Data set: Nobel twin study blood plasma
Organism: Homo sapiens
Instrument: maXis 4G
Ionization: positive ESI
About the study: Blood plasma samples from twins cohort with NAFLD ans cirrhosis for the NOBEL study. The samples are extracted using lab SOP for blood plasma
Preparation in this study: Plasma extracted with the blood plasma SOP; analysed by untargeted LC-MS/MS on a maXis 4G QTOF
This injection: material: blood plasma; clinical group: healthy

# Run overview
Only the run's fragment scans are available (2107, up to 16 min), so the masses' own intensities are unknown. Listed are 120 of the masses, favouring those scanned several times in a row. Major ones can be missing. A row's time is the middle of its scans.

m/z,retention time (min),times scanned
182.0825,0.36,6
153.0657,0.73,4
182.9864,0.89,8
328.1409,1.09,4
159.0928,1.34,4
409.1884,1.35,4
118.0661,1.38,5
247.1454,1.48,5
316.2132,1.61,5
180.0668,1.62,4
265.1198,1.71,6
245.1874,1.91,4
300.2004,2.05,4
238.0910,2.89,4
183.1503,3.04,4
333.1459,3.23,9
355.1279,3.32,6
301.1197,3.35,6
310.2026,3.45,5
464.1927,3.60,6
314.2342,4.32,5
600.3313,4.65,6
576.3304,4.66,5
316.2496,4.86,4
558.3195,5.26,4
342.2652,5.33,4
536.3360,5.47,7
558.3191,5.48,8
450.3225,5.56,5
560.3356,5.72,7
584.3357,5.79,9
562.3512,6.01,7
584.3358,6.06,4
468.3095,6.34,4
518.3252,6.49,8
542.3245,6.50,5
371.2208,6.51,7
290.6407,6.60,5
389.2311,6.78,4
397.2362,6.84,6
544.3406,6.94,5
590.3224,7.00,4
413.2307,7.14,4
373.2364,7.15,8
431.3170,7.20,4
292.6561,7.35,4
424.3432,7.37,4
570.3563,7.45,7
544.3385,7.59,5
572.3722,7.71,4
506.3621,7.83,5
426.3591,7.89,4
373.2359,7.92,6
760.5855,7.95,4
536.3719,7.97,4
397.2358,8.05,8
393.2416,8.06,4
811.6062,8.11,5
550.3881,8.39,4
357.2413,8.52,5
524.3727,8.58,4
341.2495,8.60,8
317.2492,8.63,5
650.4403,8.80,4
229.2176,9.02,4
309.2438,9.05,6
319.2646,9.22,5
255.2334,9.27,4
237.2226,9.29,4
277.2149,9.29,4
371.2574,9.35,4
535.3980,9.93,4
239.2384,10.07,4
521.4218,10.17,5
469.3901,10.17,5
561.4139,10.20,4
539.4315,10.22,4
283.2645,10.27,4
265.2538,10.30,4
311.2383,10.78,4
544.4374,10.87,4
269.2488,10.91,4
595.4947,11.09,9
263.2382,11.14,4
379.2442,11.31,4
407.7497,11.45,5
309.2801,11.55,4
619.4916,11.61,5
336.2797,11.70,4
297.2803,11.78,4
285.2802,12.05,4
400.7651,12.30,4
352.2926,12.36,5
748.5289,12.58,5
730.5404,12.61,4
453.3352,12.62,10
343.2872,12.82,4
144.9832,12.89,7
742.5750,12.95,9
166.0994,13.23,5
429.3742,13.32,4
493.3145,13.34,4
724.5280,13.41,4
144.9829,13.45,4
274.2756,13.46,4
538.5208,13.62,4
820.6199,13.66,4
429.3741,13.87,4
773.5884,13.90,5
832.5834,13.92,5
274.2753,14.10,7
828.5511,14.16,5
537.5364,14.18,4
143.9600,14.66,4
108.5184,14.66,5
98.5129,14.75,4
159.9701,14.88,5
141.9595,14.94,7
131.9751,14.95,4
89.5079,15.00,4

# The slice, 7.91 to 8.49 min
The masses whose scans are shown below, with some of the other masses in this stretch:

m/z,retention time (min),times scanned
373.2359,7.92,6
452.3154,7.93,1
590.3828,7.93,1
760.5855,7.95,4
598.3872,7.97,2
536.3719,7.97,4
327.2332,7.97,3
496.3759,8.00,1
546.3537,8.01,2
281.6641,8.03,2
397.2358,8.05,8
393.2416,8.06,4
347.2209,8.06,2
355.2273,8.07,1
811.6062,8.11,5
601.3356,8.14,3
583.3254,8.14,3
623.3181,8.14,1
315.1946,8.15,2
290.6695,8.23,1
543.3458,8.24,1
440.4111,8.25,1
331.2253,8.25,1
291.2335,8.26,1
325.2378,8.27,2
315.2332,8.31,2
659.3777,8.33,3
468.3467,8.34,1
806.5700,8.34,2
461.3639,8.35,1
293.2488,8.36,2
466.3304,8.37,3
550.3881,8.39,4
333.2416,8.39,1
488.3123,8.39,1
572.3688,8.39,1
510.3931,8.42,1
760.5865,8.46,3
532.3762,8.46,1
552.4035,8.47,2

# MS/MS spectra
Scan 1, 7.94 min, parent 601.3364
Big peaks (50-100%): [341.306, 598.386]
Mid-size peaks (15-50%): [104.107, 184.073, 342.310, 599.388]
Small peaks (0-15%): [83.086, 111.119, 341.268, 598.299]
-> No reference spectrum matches. No confident formula. Fragments with one fitting formula: 104.107 C5H14NO+, 83.086 C6H11+.

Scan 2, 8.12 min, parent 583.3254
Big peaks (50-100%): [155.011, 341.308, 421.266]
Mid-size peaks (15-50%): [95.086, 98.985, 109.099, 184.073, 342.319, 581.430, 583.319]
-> A weak lead: LPI 18:0, C27H53O12P, [M+H-H2O]+. (p = 0.58).
Peak formulas, by exact mass: 95.086: C7H11+; 98.985: H4O4P+; 155.011: C3H8O5P+; 341.308: C21H41O3+

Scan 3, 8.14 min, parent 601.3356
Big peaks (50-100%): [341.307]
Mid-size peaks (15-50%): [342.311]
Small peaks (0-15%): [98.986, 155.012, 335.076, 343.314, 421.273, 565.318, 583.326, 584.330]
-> Probably LPI 18:0, C27H53O12P, as [M+H]+. (p = 0.79).
Peak formulas, by exact mass: 155.012: C3H8O5P+; 341.307: C21H41O3+; 421.273: C21H42O6P+; 565.318: C27H50O10P+ (2 H2O lost); 583.326: C27H52O11P+ (H2O lost)

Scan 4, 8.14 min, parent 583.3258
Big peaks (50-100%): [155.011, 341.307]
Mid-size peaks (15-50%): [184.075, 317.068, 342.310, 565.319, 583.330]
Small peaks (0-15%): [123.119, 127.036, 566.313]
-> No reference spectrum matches. No confident formula. Mass differences fit H2O to 565.319.

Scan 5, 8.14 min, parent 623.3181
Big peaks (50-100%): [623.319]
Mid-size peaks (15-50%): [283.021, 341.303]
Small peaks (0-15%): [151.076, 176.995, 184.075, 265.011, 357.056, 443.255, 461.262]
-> Elutes with scan 3, and the two masses fit one molecule, C27H53O12P, as [M+H]+ there and [M+Na]+ here. From this scan alone: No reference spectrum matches. No confident formula. Mass differences fit C6H10O5 to 461.262, C6H12O6 to 443.255.

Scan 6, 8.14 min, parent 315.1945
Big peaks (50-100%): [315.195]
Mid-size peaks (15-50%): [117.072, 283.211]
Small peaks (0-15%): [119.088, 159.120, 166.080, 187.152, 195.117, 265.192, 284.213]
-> Best ion formula, uncertain: C18H28NaO3+. This ion alone may not settle the call. (p = 0.76).
Peak formulas, by exact mass: 117.072: C9H9+; 315.195: C18H28NaO3+ precursor

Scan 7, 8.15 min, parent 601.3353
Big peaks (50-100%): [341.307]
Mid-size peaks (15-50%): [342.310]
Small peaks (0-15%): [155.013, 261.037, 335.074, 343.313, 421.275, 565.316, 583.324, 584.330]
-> Probably LPI 18:0, C27H53O12P, as [M+H]+. (p = 0.79).
Peak formulas, by exact mass: 341.307: C21H41O3+; 565.316: C27H50O10P+ (2 H2O lost); 583.324: C27H52O11P+ (H2O lost)

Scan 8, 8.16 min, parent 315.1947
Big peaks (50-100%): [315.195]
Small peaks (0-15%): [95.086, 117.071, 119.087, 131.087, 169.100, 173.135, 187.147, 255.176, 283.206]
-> Best ion formula, uncertain: C20H27O3+.

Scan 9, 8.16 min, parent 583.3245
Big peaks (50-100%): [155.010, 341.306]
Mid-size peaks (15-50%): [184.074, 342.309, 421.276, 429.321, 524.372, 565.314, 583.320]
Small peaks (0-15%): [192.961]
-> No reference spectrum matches. No confident formula. Mass differences fit H2O to 565.314.

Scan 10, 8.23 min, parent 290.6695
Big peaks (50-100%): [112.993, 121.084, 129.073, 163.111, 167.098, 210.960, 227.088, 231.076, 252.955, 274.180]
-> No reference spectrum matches. No confident formula.

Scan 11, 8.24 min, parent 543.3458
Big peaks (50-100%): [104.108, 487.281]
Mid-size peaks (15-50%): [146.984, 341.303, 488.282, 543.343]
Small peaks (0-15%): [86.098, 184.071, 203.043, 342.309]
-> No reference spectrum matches. No confident formula. Fragments with one fitting formula: 104.108 C5H14NO+, 86.098 C5H12N+.

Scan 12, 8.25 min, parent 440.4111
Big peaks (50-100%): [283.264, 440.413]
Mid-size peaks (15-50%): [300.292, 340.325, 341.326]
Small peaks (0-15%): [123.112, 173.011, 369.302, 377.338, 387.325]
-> Best ion formula, uncertain: C27H54NO3+. A better scan would help confirm this.

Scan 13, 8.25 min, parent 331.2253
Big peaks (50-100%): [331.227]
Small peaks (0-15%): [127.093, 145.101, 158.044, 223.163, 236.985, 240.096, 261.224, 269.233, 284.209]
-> The ion is C19H32NaO3+. This ion alone may not settle the call.

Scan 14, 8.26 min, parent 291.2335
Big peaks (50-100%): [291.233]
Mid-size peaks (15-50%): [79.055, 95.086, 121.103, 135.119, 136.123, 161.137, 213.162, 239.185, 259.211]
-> The ion is C19H31O2+.

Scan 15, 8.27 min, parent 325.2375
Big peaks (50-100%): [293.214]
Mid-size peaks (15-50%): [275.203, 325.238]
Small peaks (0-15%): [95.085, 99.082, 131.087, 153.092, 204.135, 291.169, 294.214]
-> Ion C19H33O4+, likely [M+H]+ of C19H32O4; structure open. (p = 0.78).
Peak formulas, by exact mass: 95.085: C7H11+; 99.082: C6H11O+; 131.087: C10H11+; 153.092: C9H13O2+; 275.203: C18H27O2+; 293.214: C18H29O3+ (CH4O lost); 325.238: C19H33O4+ precursor

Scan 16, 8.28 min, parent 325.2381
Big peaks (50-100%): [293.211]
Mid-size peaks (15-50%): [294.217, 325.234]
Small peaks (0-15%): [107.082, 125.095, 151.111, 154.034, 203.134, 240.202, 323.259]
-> Best ion formula, uncertain: C19H33O4+. (p = 0.69).
Peak formulas, by exact mass: 293.211: C18H29O3+ (CH4O lost)

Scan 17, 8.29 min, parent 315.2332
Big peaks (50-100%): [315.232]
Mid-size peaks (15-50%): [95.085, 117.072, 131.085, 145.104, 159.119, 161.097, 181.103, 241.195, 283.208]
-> A weak lead: FA 20:5;O methyl ester, C21H32O3, [M+H-H2O]+. (p = 0.55).
Peak formulas, by exact mass: 95.085: C7H11+; 131.085: C10H11+; 159.119: C12H15+; 161.097: C11H13O+; 241.195: C18H25+ (C3H6O2 lost); 283.208: C20H27O+ (CH4O lost); 315.232: C21H31O2+ precursor

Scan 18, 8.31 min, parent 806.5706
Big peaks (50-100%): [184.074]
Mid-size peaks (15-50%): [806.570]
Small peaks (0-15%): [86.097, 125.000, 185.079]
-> Lipid PC 38:6 (C46H80NO8P, [M+H]+); chains and positions are not fixed. (p = 0.97).
Peak formulas, by exact mass: 125.000: C2H6O4P+; 184.074: C5H15NO4P+; 806.570: C46H81NO8P+ precursor

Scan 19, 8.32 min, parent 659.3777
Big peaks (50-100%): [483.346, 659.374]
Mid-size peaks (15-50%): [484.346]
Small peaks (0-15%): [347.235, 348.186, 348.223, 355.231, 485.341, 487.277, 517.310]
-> Ion C35H56NaO10+, likely [M+Na]+ of C35H56O10; structure open. A better scan would help confirm this. (p = 0.74).
Peak formulas, by exact mass: 347.235: C23H32NaO+; 355.231: C23H31O3+; 483.346: C29H48NaO4+; 659.374: C35H56NaO10+ precursor

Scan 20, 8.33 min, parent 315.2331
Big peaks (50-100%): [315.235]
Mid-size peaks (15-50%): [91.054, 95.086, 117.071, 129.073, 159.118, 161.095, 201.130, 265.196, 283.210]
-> The ion is C21H31O2+.

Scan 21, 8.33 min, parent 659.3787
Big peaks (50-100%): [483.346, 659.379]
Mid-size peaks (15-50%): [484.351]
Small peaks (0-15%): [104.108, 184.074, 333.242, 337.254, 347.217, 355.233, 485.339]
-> Best ion formula, uncertain: C35H56NaO10+. (p = 0.55).
Peak formulas, by exact mass: 355.233: C16H35O8+; 483.346: C29H48NaO4+; 659.379: C35H56NaO10+ precursor

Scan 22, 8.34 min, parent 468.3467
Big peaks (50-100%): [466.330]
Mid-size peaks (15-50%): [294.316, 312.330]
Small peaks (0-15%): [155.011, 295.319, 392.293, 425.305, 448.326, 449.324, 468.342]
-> The ion is C23H51NO6P+.

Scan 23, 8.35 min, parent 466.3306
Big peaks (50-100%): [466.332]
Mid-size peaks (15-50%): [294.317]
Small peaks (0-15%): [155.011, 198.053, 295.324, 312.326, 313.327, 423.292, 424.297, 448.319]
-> Ion C23H49NO6P+, likely [M+H]+ of C23H48NO6P; structure open. (p = 0.93). Class: Glycerophospholipids.
Structure candidates for C23H48NO6P [M+H]+, most likely first: CCCCCCCCC=CCCCCCCCCNCCOP(=O)(O)OCC(O)CO (in silico): 0.09; not listed: 0.91
Peak formulas, by exact mass: 155.011: C3H8O5P+; 198.053: C5H13NO5P+; 294.317: C20H40N+; 312.326: C20H42NO+; 423.292: C21H44O6P+ (C2H5N lost); 448.319: C23H47NO5P+ (H2O lost); 466.332: C23H49NO6P+ precursor

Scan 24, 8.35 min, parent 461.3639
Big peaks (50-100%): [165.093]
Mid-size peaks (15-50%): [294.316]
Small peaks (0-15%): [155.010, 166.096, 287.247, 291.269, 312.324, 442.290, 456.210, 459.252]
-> [M+H]+ of C29H48O4; a weak lead is 13'-carboxy-alpha-tocopherol, Cc1c(C)c2c(c(C)c1O)CCC(C)(CCCC(C)CCCC(C)CCCC(C)C(=O)O)O2 or something close to it. (p = 0.68). Class: Prenol lipids.
Peak formulas, by exact mass: 165.093: C10H13O2+; 291.269: C20H35O+

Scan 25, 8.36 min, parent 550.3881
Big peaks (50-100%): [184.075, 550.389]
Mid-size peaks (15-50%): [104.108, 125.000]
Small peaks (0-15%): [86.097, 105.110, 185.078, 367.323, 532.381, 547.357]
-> lysophosphatidylcholine; LPC 20:1; C28H56NO7P; [M+H]+. The chain is known only by its carbons and double bonds.
Peak formulas, by exact mass: 86.097: C5H12N+; 104.108: C5H14NO+; 125.000: C2H6O4P+; 184.075: C5H15NO4P+; 532.381: C28H55NO6P+ (H2O lost); 550.389: C28H57NO7P+ precursor

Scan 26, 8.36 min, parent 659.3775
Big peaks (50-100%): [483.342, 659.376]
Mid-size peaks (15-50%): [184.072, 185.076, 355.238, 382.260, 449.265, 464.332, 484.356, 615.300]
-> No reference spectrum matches. No confident formula. Mass differences fit C6H8O6 to 483.342.

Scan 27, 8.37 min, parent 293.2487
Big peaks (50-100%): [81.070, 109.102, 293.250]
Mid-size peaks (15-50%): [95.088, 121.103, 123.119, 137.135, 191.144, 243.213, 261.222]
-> A weak lead: FA 18:3 methyl ester, C19H32O2, [M+H]+. (p = 0.51).
Peak formulas, by exact mass: 81.070: C6H9+; 109.102: C8H13+; 123.119: C9H15+; 137.135: C10H17+; 191.144: C13H19O+; 243.213: C18H27+; 261.222: C18H29O+ (CH4O lost); 293.250: C19H33O2+ precursor

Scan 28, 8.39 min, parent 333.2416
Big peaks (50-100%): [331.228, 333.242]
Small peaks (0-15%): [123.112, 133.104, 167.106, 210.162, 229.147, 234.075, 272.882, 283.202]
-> Best ion formula, uncertain: C21H33O3+. This ion alone may not settle the call.

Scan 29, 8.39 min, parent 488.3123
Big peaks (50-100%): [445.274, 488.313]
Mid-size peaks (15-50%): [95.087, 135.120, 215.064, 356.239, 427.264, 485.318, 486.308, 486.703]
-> Elutes with scan 23, and the two masses fit one molecule, C23H48NO6P, as [M+H]+ there and [M+Na]+ here. The ion is then C23H48NNaO6P+.

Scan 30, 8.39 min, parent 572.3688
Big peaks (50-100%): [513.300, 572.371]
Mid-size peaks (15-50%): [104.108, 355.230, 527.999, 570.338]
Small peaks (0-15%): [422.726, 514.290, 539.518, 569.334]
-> Elutes with scan 25, and together they fit one molecule, C28H56NO7P, as [M+H]+ there and [M+Na]+ here. The ion is then C28H56NNaO7P+.

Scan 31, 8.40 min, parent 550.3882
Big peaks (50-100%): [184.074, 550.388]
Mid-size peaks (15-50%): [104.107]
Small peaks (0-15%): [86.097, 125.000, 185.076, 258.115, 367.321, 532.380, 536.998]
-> Lipid: LPC 20:1 (C28H56NO7P, [M+H]+).
Peak formulas, by exact mass: 104.107: C5H14NO+; 125.000: C2H6O4P+; 184.074: C5H15NO4P+; 532.380: C28H55NO6P+ (H2O lost); 550.388: C28H57NO7P+ precursor

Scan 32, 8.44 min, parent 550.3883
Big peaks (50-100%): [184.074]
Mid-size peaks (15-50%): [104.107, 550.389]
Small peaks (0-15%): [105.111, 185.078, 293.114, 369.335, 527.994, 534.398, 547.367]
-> LPC 20:1, C28H56NO7P, [M+H]+; lysophosphatidylcholine by its class-specific fragments.
Peak formulas, by exact mass: 104.107: C5H14NO+; 184.074: C5H15NO4P+; 550.389: C28H57NO7P+ precursor

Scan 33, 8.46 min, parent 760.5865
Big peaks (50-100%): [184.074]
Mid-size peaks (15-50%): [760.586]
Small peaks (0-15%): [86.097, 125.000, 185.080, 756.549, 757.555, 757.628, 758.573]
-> Fragments are those of a phosphatidylcholine. Mass fits PC 34:1, C42H82NO8P, as [M+H]+.
Peak formulas, by exact mass: 125.000: C2H6O4P+; 184.074: C5H15NO4P+; 760.586: C42H83NO8P+ precursor

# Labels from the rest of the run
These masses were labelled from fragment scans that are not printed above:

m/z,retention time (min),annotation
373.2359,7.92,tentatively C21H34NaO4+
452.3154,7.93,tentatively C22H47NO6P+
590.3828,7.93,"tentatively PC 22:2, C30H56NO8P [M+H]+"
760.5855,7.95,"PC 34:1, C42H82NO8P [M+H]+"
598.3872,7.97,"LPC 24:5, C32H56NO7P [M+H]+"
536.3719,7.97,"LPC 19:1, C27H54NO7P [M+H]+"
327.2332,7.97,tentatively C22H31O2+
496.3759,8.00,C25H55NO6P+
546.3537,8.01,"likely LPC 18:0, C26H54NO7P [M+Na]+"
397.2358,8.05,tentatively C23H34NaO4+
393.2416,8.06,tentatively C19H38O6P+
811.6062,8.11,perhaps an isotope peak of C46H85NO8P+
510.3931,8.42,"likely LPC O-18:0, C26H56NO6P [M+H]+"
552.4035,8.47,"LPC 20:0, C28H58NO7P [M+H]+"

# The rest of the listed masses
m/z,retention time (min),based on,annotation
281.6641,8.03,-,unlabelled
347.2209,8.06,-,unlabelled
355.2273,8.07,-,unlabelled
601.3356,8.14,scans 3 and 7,"likely LPI 18:0, C27H53O12P [M+H]+"
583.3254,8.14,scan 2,"tentatively LPI 18:0, C27H53O12P [M+H-H2O]+"
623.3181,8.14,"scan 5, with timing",probably [M+Na]+ of the molecule that gives 601.3356 (likely LPI 18:0)
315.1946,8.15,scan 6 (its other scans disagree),tentatively C18H28NaO3+
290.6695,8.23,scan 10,unlabelled
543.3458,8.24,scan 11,unlabelled
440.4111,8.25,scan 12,tentatively C27H54NO3+
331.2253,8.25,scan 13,probably C19H32NaO3+
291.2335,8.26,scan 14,probably C19H31O2+
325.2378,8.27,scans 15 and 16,probably C19H32O4 [M+H]+
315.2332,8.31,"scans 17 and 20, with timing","tentatively FA 20:5;O methyl ester, C21H32O3 [M+H-H2O]+, though it may just be [M+Na]+ of the molecule that gives 293.2488 (tentatively FA 18:3 methyl ester)"
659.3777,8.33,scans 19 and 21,probably C35H56O10 [M+Na]+
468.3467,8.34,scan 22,probably C23H51NO6P+
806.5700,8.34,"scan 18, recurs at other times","PC 38:6, C46H80NO8P [M+H]+ (perhaps background, or a peak's tail)"
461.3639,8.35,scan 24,"tentatively 13'-carboxy-alpha-tocopherol or an isomer, C29H48O4 [M+H]+"
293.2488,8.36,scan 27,"tentatively FA 18:3 methyl ester, C19H32O2 [M+H]+"
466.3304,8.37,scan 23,probably C23H48NO6P [M+H]+
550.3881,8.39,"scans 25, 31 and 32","LPC 20:1, C28H56NO7P [M+H]+"
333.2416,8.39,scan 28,tentatively C21H33O3+
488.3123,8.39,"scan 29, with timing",probably [M+Na]+ of the molecule that gives 466.3304 (C23H48NO6P)
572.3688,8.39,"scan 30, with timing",probably [M+Na]+ of the molecule that gives 550.3881 (LPC 20:1)
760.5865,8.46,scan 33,"PC 34:1, C42H82NO8P [M+H]+"
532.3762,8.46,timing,probably [M+Na]+ of the molecule that gives 510.3931 (likely LPC O-18:0)

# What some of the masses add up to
- At 8.14 min, 2 masses probably come from one molecule, likely LPI 18:0 (C27H53O12P): 601.3356 [M+H]+ and 623.3181 [M+Na]+.
- At 8.37 min, 2 masses probably come from one molecule, C23H48NO6P: 466.3304 [M+H]+ and 488.3123 [M+Na]+.
- At 8.39 min, 2 masses probably come from one molecule, LPC 20:1 (C28H56NO7P): 550.3881 [M+H]+ and 572.3688 [M+Na]+.
- At 8.42 min, 2 masses probably come from one molecule, likely LPC O-18:0 (C26H56NO6P): 510.3931 [M+H]+ and 532.3762 [M+Na]+.